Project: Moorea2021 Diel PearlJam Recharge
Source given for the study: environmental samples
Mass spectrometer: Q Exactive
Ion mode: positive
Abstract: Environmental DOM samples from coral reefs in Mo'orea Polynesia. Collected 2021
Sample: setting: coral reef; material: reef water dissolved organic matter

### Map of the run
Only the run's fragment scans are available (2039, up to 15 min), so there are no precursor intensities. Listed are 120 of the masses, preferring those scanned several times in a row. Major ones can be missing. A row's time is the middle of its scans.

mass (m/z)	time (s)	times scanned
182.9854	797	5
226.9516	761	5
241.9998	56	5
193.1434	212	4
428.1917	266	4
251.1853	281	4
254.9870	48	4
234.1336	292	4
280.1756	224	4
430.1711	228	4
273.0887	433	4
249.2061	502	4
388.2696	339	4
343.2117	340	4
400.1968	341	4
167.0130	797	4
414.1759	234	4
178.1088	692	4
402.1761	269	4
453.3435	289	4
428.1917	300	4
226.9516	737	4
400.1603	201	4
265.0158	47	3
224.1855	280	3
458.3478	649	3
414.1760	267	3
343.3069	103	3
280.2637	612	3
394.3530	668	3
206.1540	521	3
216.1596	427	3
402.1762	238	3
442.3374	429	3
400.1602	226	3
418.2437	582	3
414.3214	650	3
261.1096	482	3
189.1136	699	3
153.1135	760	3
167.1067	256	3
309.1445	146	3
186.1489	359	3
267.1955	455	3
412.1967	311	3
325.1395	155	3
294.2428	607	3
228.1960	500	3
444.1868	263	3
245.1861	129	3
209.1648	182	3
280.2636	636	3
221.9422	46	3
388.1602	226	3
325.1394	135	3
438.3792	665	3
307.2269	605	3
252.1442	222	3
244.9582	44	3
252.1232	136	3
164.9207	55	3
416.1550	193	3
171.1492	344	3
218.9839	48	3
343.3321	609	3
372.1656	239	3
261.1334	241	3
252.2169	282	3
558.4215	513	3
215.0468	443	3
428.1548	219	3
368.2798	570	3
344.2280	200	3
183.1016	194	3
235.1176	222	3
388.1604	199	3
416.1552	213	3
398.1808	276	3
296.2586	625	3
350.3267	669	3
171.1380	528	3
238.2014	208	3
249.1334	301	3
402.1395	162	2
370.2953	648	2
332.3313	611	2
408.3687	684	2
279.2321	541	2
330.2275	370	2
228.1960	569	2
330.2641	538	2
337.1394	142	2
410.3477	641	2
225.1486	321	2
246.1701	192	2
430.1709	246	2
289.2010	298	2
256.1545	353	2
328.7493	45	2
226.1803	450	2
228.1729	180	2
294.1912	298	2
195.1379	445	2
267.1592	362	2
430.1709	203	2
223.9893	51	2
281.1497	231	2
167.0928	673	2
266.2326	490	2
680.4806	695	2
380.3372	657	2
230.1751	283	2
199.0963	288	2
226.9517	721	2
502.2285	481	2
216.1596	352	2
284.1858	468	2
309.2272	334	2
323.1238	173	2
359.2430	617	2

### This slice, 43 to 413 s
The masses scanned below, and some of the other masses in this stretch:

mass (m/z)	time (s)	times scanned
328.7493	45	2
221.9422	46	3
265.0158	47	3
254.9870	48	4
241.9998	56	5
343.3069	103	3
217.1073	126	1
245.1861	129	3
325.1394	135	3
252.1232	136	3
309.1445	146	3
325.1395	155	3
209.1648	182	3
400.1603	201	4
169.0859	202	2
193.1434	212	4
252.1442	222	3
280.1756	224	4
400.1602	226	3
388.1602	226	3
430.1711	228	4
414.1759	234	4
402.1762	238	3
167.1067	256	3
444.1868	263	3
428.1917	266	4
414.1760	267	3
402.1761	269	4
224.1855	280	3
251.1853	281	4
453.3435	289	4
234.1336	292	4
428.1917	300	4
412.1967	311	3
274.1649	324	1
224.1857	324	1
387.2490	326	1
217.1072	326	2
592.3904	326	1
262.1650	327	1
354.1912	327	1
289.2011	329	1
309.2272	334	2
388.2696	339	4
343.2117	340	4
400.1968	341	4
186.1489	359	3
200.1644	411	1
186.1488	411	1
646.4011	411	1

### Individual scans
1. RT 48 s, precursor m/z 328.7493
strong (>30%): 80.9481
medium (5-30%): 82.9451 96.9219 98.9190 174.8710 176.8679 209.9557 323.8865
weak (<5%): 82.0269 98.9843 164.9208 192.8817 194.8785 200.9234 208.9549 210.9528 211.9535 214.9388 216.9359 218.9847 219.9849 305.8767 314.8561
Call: Reads as inorganic or metal-containing ion.

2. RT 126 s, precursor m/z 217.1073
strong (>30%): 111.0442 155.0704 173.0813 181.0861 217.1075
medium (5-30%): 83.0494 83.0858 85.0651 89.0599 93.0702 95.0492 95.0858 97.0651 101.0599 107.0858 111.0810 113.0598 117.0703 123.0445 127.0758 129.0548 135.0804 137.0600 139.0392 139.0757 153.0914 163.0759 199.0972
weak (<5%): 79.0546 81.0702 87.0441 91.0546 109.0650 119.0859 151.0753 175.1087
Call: Ion formula C10H17O5+; adduct and structure open.
Annotated peaks: 217.1075 = C10H17O5+ precursor; 199.0972 = C10H15O4+ (loss of H2O); 181.0861 = C10H13O3+ (loss of 2 H2O); 173.0813 = C8H13O4+ (loss of C2H4O); 163.0759 = C10H11O2+ (loss of 3 H2O); 155.0704 = C8H11O3+ (loss of C2H6O2); 153.0914 = C9H13O2+ (loss of CH2O2 + H2O); 139.0757 = C8H11O2+ (loss of C2H6O3); 139.0392 = C7H7O3+; 137.0600 = C8H9O2+; 135.0804 = C9H11O+; 129.0548 = C6H9O3+ (loss of C4H8O2); 127.0758 = C7H11O2+ (loss of C3H6O3); 123.0445 = C7H7O2+; 117.0703 = C9H9+; 113.0598 = C6H9O2+; 111.0810 = C7H11O+; 111.0442 = C6H7O2+; 109.0650 = C7H9O+; 107.0858 = C8H11+; 101.0599 = C5H9O2+; 97.0651 = C6H9O+; 95.0858 = C7H11+; 95.0492 = C6H7O+; 93.0702 = C7H9+; 91.0546 = C7H7+; 89.0599 = C4H9O2+; 85.0651 = C5H9O+; 83.0858 = C6H11+; 83.0494 = C5H7O+; 79.0546 = C6H7+

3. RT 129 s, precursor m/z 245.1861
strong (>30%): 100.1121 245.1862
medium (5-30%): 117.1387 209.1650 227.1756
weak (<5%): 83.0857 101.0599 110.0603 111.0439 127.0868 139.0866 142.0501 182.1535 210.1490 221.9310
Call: Likely formula C12H24N2O3 ([M+H]+, ion C12H25N2O3+).
Structure candidates for C12H24N2O3 [M+H]+, most likely first: 0.22 6-(6-aminohexylamino)-6-oxohexanoic acid, NCCCCCCNC(=O)CCCCC(=O)O (in silico); 0.78 other
Annotated peaks: 245.1862 = C12H25N2O3+ precursor; 227.1756 = C12H23N2O2+ (loss of H2O); 210.1490 = C12H20NO2+ (loss of H2O + NH3); 209.1650 = C12H21N2O+ (loss of 2 H2O); 117.1387 = C6H17N2+; 100.1121 = C6H14N+; 83.0857 = C6H11+

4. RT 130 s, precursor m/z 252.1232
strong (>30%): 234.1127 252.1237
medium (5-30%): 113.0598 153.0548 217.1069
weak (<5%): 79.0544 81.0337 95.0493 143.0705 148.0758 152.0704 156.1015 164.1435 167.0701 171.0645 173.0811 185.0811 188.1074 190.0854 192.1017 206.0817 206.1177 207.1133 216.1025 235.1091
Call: Likely formula C13H17NO4 ([M+H]+, ion C13H18NO4+).
Annotated peaks: 252.1237 = C13H18NO4+ precursor; 234.1127 = C13H16NO3+ (loss of H2O); 153.0548 = C8H9O3+ (loss of C5H9NO); 113.0598 = C6H9O2+; 81.0337 = C5H5O+

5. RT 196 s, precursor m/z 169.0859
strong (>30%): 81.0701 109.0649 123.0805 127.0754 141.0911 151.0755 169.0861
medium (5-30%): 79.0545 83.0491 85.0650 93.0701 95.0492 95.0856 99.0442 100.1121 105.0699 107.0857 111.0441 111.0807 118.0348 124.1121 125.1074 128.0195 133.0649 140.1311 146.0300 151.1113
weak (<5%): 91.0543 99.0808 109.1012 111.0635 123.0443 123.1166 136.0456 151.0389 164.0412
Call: Ion formula C9H13O3+; adduct and structure open. This scan alone may not settle the call.
Structure candidates for C9H12O3 [M+H]+, most likely first: 0.17 3-methyl-2-(3-oxobutyl)-2H-furan-5-one, CC(=O)CCC1OC(=O)C=C1C; 0.04 Epoxyoxophorone, CC1(C)CC(=O)C2OC2(C)C1=O; 0.03 2-(3-oxobutyl)cyclopentane-1,3-dione, CC(=O)CCC1C(=O)CCC1=O; 0.76 other
Annotated peaks: 169.0861 = C9H13O3+ precursor; 151.0755 = C9H11O2+ (loss of H2O); 141.0911 = C8H13O2+ (loss of CO); 133.0649 = C9H9O+ (loss of 2 H2O); 127.0754 = C7H11O2+ (loss of C2H2O); 123.0805 = C8H11O+ (loss of CH2O2); 111.0807 = C7H11O+ (loss of C2H2O2); 111.0441 = C6H7O2+ (loss of C3H6O); 109.0649 = C7H9O+ (loss of C2H4O2); 107.0857 = C8H11+ (loss of CH2O3); 105.0699 = C8H9+ (loss of CH2O2 + H2O); 99.0442 = C5H7O2+ (loss of C4H6O); 95.0856 = C7H11+ (loss of C2H2O3); 95.0492 = C6H7O+ (loss of C3H6O2); 93.0701 = C7H9+ (loss of C2H4O3); 85.0650 = C5H9O+ (loss of C4H4O2); 83.0491 = C5H7O+ (loss of C4H6O2); 81.0701 = C6H9+ (loss of C3H4O3); 79.0545 = C6H7+ (loss of C3H6O3)

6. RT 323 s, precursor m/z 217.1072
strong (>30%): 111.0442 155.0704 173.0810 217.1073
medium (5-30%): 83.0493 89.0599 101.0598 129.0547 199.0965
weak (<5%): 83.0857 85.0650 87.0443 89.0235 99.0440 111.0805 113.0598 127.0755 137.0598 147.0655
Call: Ion formula C10H17O5+; adduct and structure open.
Annotated peaks: 217.1073 = C10H17O5+ precursor; 199.0965 = C10H15O4+ (loss of H2O); 173.0810 = C8H13O4+ (loss of C2H4O); 155.0704 = C8H11O3+ (loss of C2H6O2); 129.0547 = C6H9O3+ (loss of C4H8O2); 127.0755 = C7H11O2+ (loss of C3H6O3); 111.0442 = C6H7O2+; 101.0598 = C5H9O2+; 89.0599 = C4H9O2+; 83.0493 = C5H7O+

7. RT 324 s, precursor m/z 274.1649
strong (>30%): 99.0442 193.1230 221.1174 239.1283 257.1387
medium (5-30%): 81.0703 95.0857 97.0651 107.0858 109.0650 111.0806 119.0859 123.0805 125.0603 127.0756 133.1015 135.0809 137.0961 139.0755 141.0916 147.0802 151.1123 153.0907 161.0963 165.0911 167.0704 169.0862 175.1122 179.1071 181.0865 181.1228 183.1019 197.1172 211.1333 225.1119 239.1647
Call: Likely formula C13H20O5 ([M+NH4]+, ion C13H24NO5+).
Annotated peaks: 257.1387 = C13H21O5+ (loss of NH3); 239.1283 = C13H19O4+ (loss of H2O + NH3); 225.1119 = C12H17O4+; 221.1174 = C13H17O3+ (loss of 2 H2O + NH3); 211.1333 = C12H19O3+ (loss of CH5NO2); 197.1172 = C11H17O3+ (loss of C2H7NO2); 193.1230 = C12H17O2+; 183.1019 = C10H15O3+ (loss of C3H9NO2); 181.1228 = C11H17O2+ (loss of C2H7NO3); 181.0865 = C10H13O3+; 179.1071 = C11H15O2+; 175.1122 = C12H15O+; 169.0862 = C9H13O3+; 165.0911 = C10H13O2+; 161.0963 = C11H13O+; 153.0907 = C9H13O2+; 151.1123 = C10H15O+; 147.0802 = C10H11O+; 141.0916 = C8H13O2+; 139.0755 = C8H11O2+; 137.0961 = C9H13O+; 135.0809 = C9H11O+; 133.1015 = C10H13+; 127.0756 = C7H11O2+; 125.0603 = C7H9O2+; 123.0805 = C8H11O+; 119.0859 = C9H11+; 111.0806 = C7H11O+; 109.0650 = C7H9O+; 107.0858 = C8H11+; 99.0442 = C5H7O2+; 97.0651 = C6H9O+; 95.0857 = C7H11+; 81.0703 = C6H9+

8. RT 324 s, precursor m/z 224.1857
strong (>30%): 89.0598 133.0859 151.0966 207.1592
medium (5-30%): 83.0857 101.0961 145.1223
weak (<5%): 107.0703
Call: C10H22O4, seen as [M+NH4]+; assigned to Triethylene glycol monobutyl ether, CCCCOCCOCCOCCO.
Structure candidates for C10H22O4 [M+NH4]+, most likely first: 0.96 Triethylene glycol monobutyl ether, CCCCOCCOCCOCCO; 0.04 other
Annotated peaks: 207.1592 = C10H23O4+ (loss of NH3); 151.0966 = C6H15O4+ (*OCCOCCOCCO); 145.1223 = C8H17O2+ (*CCOCCOCCCC); 101.0961 = C6H13O+ (*CCOCCCC); 89.0598 = C4H9O2+ (*CCOCCO); 83.0857 = C6H11+

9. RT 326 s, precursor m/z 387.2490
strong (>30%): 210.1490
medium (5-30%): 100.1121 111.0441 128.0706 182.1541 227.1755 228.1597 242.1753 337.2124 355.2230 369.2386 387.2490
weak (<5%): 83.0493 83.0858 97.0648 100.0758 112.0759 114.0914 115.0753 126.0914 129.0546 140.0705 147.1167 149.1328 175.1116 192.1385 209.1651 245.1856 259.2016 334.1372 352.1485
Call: Likely formula C19H34N2O6 ([M+H]+, ion C19H35N2O6+).
Annotated peaks: 387.2490 = C19H35N2O6+ precursor; 369.2386 = C19H33N2O5+ (loss of H2O); 355.2230 = C18H31N2O5+ (loss of CH4O); 337.2124 = C18H29N2O4+; 242.1753 = C13H24NO3+; 228.1597 = C12H22NO3+; 227.1755 = C12H23N2O2+; 210.1490 = C12H20NO2+; 182.1541 = C11H20NO+; 140.0705 = C7H10NO2+; 128.0706 = C6H10NO2+; 111.0441 = C6H7O2+; 100.1121 = C6H14N+

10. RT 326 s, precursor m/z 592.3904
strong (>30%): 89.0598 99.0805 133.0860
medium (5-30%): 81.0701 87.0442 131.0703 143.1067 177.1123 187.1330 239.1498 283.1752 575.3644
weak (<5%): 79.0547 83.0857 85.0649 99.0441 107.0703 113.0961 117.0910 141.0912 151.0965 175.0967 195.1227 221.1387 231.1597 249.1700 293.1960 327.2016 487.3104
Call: Likely formula C26H54O13 ([M+NH4]+, ion C26H58NO13+). Likely class: Organooxygen compounds.
Annotated peaks: 575.3644 = C26H55O13+ (loss of NH3); 283.1752 = C12H27O7+; 239.1498 = C10H23O6+; 187.1330 = C10H19O3+; 177.1123 = C8H17O4+; 143.1067 = C8H15O2+; 133.0860 = C6H13O3+; 131.0703 = C6H11O3+; 99.0805 = C6H11O+; 89.0598 = C4H9O2+; 87.0442 = C4H7O2+; 81.0701 = C6H9+

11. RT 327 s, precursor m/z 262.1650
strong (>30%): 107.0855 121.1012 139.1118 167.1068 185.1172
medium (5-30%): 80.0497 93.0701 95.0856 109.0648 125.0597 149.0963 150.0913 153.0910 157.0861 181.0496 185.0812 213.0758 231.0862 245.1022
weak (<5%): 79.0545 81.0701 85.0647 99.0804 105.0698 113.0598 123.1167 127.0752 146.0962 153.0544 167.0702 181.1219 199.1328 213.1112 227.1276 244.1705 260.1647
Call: Ranked ion formulas (unconfirmed): C12H24NO5+ 0.66. Under C12H24NO5+: peaks explained: 185.1172 C10H17O3+, 185.0812 C9H13O4+, 181.1219 C11H17O2+, 167.1068 C10H15O2+, 167.0702 C9H11O3+, 157.0861 C8H13O3+, 153.0910 C9H13O2+, 150.0913 C9H12NO+, 149.0963 C10H13O+, 139.1118 C9H15O+, 125.0597 C7H9O2+, 121.1012 C9H13+, 113.0598 C6H9O2+, 109.0648 C7H9O+, 107.0855 C8H11+, 99.0804 C6H11O+, 95.0856 C7H11+, 93.0701 C7H9+, 79.0545 C6H7+.

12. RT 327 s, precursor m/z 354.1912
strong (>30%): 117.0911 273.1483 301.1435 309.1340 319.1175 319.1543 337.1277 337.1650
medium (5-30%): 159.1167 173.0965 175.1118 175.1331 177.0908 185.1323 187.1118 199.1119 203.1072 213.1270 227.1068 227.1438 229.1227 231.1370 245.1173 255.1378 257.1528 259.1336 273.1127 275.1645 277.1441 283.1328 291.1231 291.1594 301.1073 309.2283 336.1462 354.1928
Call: Ion formula C18H28NO6+; adduct and structure open.
Annotated peaks: 354.1928 = C18H28NO6+ precursor; 337.1650 = C18H25O6+ (loss of NH3); 319.1543 = C18H23O5+ (loss of H2O + NH3); 309.1340 = C16H21O6+ (loss of C2H7N); 301.1435 = C18H21O4+ (loss of 2 H2O + NH3); 291.1594 = C17H23O4+ (loss of CH5NO2); 291.1231 = C16H19O5+; 283.1328 = C18H19O3+; 277.1441 = C16H21O4+ (loss of C2H7NO2); 275.1645 = C17H23O3+ (loss of CH5NO3); 273.1483 = C17H21O3+; 273.1127 = C16H17O4+; 259.1336 = C16H19O3+; 255.1378 = C17H19O2+; 245.1173 = C15H17O3+; 229.1227 = C15H17O2+; 227.1438 = C16H19O+; 227.1068 = C15H15O2+; 213.1270 = C15H17O+; 203.1072 = C13H15O2+; 187.1118 = C13H15O+; 185.1323 = C14H17+; 177.0908 = C11H13O2+; 175.1331 = C9H19O3+; 175.1118 = C12H15O+; 173.0965 = C12H13O+; 159.1167 = C12H15+; 117.0911 = C6H13O2+

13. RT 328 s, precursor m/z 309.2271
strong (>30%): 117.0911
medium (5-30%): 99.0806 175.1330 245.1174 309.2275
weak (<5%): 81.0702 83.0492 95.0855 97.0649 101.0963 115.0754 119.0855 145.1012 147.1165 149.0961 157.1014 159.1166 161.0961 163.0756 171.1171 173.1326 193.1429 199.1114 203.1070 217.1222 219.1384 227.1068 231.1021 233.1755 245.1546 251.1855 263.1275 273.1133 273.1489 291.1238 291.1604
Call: Likely formula C15H32O6 ([M+H]+, ion C15H33O6+). Likely class: Organooxygen compounds.
Structure candidates for C15H32O6 [M+H]+, most likely first: 0.19 PPG (5), CC(O)COC(C)COC(C)COC(C)COC(C)CO; 0.10 OCCCOCCCOCCCOCCCOCCCO; 0.08 CC(O)COCC(C)OC(C)COCC(C)OC(C)CO; 0.05 CC(O)COC(C)COCC(C)OCC(C)OCC(C)O; 0.03 CC(O)COCC(C)OCC(C)OCC(C)OCC(C)O (in silico); 0.55 other
Annotated peaks: 309.2275 = C15H33O6+ precursor; 175.1330 = C9H19O3+; 117.0911 = C6H13O2+; 115.0754 = C6H11O2+; 99.0806 = C6H11O+

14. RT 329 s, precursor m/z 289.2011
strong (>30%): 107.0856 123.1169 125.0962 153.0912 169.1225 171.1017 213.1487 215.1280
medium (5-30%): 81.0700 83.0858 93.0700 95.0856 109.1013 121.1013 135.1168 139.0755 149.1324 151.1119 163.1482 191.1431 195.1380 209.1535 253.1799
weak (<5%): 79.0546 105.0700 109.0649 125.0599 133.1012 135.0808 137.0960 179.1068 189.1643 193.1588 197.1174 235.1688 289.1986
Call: Likely formula C15H28O5 ([M+H]+, ion C15H29O5+).
Annotated peaks: 289.1986 = C15H29O5+ precursor; 253.1799 = C15H25O3+ (loss of 2 H2O); 215.1280 = C11H19O4+ (loss of C4H10O); 213.1487 = C12H21O3+ (loss of C3H8O2); 209.1535 = C13H21O2+; 195.1380 = C12H19O2+; 191.1431 = C13H19O+; 171.1017 = C9H15O3+; 169.1225 = C10H17O2+; 163.1482 = C12H19+; 153.0912 = C9H13O2+; 151.1119 = C10H15O+; 149.1324 = C11H17+; 139.0755 = C8H11O2+; 135.1168 = C10H15+; 125.0962 = C8H13O+; 123.1169 = C9H15+; 121.1013 = C9H13+; 109.1013 = C8H13+; 107.0856 = C8H11+; 95.0856 = C7H11+; 93.0700 = C7H9+; 83.0858 = C6H11+; 81.0700 = C6H9+

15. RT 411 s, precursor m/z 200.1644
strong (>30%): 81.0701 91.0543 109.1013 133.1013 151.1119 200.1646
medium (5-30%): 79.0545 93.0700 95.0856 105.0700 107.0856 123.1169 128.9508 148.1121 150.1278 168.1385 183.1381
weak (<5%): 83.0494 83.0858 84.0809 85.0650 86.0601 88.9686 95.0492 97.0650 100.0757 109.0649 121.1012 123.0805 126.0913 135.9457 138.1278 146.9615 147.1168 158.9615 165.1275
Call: Ion formula C11H22NO2+; adduct and structure open.
Annotated peaks: 200.1646 = C11H22NO2+ precursor; 183.1381 = C11H19O2+ (loss of NH3); 168.1385 = C10H18NO+ (loss of CH4O); 151.1119 = C10H15O+; 150.1278 = C10H16N+; 148.1121 = C10H14N+; 138.1278 = C9H16N+ (loss of C2H6O2); 133.1013 = C10H13+; 126.0913 = C7H12NO+ (loss of C4H10O); 123.1169 = C9H15+ (loss of C2H7NO2); 109.1013 = C8H13+ (loss of C3H9NO2); 109.0649 = C7H9O+; 107.0856 = C8H11+; 105.0700 = C8H9+; 100.0757 = C5H10NO+; 97.0650 = C6H9O+; 95.0856 = C7H11+; 93.0700 = C7H9+; 91.0543 = C7H7+; 85.0650 = C5H9O+; 84.0809 = C5H10N+; 83.0858 = C6H11+; 83.0494 = C5H7O+; 81.0701 = C6H9+; 79.0545 = C6H7+

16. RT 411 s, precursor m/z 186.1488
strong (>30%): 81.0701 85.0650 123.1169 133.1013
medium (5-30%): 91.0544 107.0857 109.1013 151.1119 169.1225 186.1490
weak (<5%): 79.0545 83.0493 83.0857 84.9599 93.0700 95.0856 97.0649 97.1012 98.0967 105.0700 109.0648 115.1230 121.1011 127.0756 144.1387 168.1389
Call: Ion formula C10H20NO2+; adduct and structure open.
Annotated peaks: 186.1490 = C10H20NO2+ precursor; 169.1225 = C10H17O2+ (loss of NH3); 151.1119 = C10H15O+ (loss of H2O + NH3); 133.1013 = C10H13+ (loss of 2 H2O + NH3); 123.1169 = C9H15+ (loss of CH5NO2); 109.1013 = C8H13+ (loss of C2H7NO2); 107.0857 = C8H11+; 105.0700 = C8H9+; 95.0856 = C7H11+ (loss of C3H9NO2); 91.0544 = C7H7+; 85.0650 = C5H9O+; 83.0857 = C6H11+; 81.0701 = C6H9+

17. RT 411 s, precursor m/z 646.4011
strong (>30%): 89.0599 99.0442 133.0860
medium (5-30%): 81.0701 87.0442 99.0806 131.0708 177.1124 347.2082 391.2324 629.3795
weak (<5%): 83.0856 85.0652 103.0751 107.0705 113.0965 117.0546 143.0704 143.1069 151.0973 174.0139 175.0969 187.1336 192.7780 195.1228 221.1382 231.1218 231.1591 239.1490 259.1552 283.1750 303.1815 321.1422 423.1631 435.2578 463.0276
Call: Likely formula C29H56O14 ([M+NH4]+, ion C29H60NO14+). Likely class: Carboxylic acids and derivatives.
Structure candidates for C29H56O14 [M+NH4]+, most likely first: 0.21 C#CCOCCOCCOCCOCCOCCOCCOCCOCCOCCOCCOCCOCCOCCO; 0.79 other
Annotated peaks: 177.1124 = C8H17O4+; 143.1069 = C8H15O2+; 133.0860 = C6H13O3+; 131.0708 = C6H11O3+; 99.0806 = C6H11O+; 99.0442 = C5H7O2+; 89.0599 = C4H9O2+; 87.0442 = C4H7O2+; 81.0701 = C6H9+

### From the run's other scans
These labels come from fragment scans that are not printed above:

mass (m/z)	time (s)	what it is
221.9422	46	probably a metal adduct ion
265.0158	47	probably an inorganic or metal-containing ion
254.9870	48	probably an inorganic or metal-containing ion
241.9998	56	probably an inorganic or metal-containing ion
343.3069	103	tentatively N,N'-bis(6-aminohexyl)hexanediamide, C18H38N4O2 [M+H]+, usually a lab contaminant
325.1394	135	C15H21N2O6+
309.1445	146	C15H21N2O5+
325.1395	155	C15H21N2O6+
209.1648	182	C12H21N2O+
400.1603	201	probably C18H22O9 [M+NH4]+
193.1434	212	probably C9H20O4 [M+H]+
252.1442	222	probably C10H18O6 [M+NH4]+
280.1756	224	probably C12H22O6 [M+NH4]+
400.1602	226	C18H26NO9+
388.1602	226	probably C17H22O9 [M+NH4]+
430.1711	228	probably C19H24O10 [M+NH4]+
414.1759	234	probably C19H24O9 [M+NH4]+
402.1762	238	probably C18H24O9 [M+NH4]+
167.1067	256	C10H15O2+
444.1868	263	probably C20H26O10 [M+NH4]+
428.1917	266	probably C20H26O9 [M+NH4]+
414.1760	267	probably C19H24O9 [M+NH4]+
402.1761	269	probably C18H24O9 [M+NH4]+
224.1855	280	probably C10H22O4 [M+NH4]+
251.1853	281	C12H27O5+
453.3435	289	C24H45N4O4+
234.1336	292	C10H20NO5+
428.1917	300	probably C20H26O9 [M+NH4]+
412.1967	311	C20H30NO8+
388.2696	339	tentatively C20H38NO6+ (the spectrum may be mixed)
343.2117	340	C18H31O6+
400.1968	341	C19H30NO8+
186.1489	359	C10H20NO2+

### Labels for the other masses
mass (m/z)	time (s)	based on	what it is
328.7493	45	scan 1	probably an inorganic or metal-containing ion
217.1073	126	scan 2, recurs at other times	C10H17O5+ (perhaps background, or a peak's tail)
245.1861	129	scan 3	probably C12H24N2O3 [M+H]+
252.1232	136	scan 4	probably C13H17NO4 [M+H]+
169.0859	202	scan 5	probably C9H13O3+
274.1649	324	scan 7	probably C13H20O5 [M+NH4]+
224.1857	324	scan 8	Triethylene glycol monobutyl ether, C10H22O4 [M+NH4]+, usually a lab contaminant
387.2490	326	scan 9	probably C19H34N2O6 [M+H]+
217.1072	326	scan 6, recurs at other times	C10H17O5+ (perhaps background, or a peak's tail)
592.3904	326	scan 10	probably C26H54O13 [M+NH4]+, in a PEG-type series, so probably a contaminant
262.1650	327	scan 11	not assigned
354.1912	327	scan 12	C18H28NO6+
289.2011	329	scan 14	probably C15H28O5 [M+H]+
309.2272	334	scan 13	probably C15H32O6 [M+H]+
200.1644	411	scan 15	C11H22NO2+
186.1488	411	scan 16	C10H20NO2+
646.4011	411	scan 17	probably C29H56O14 [M+NH4]+, in a PEG-type series, so probably a contaminant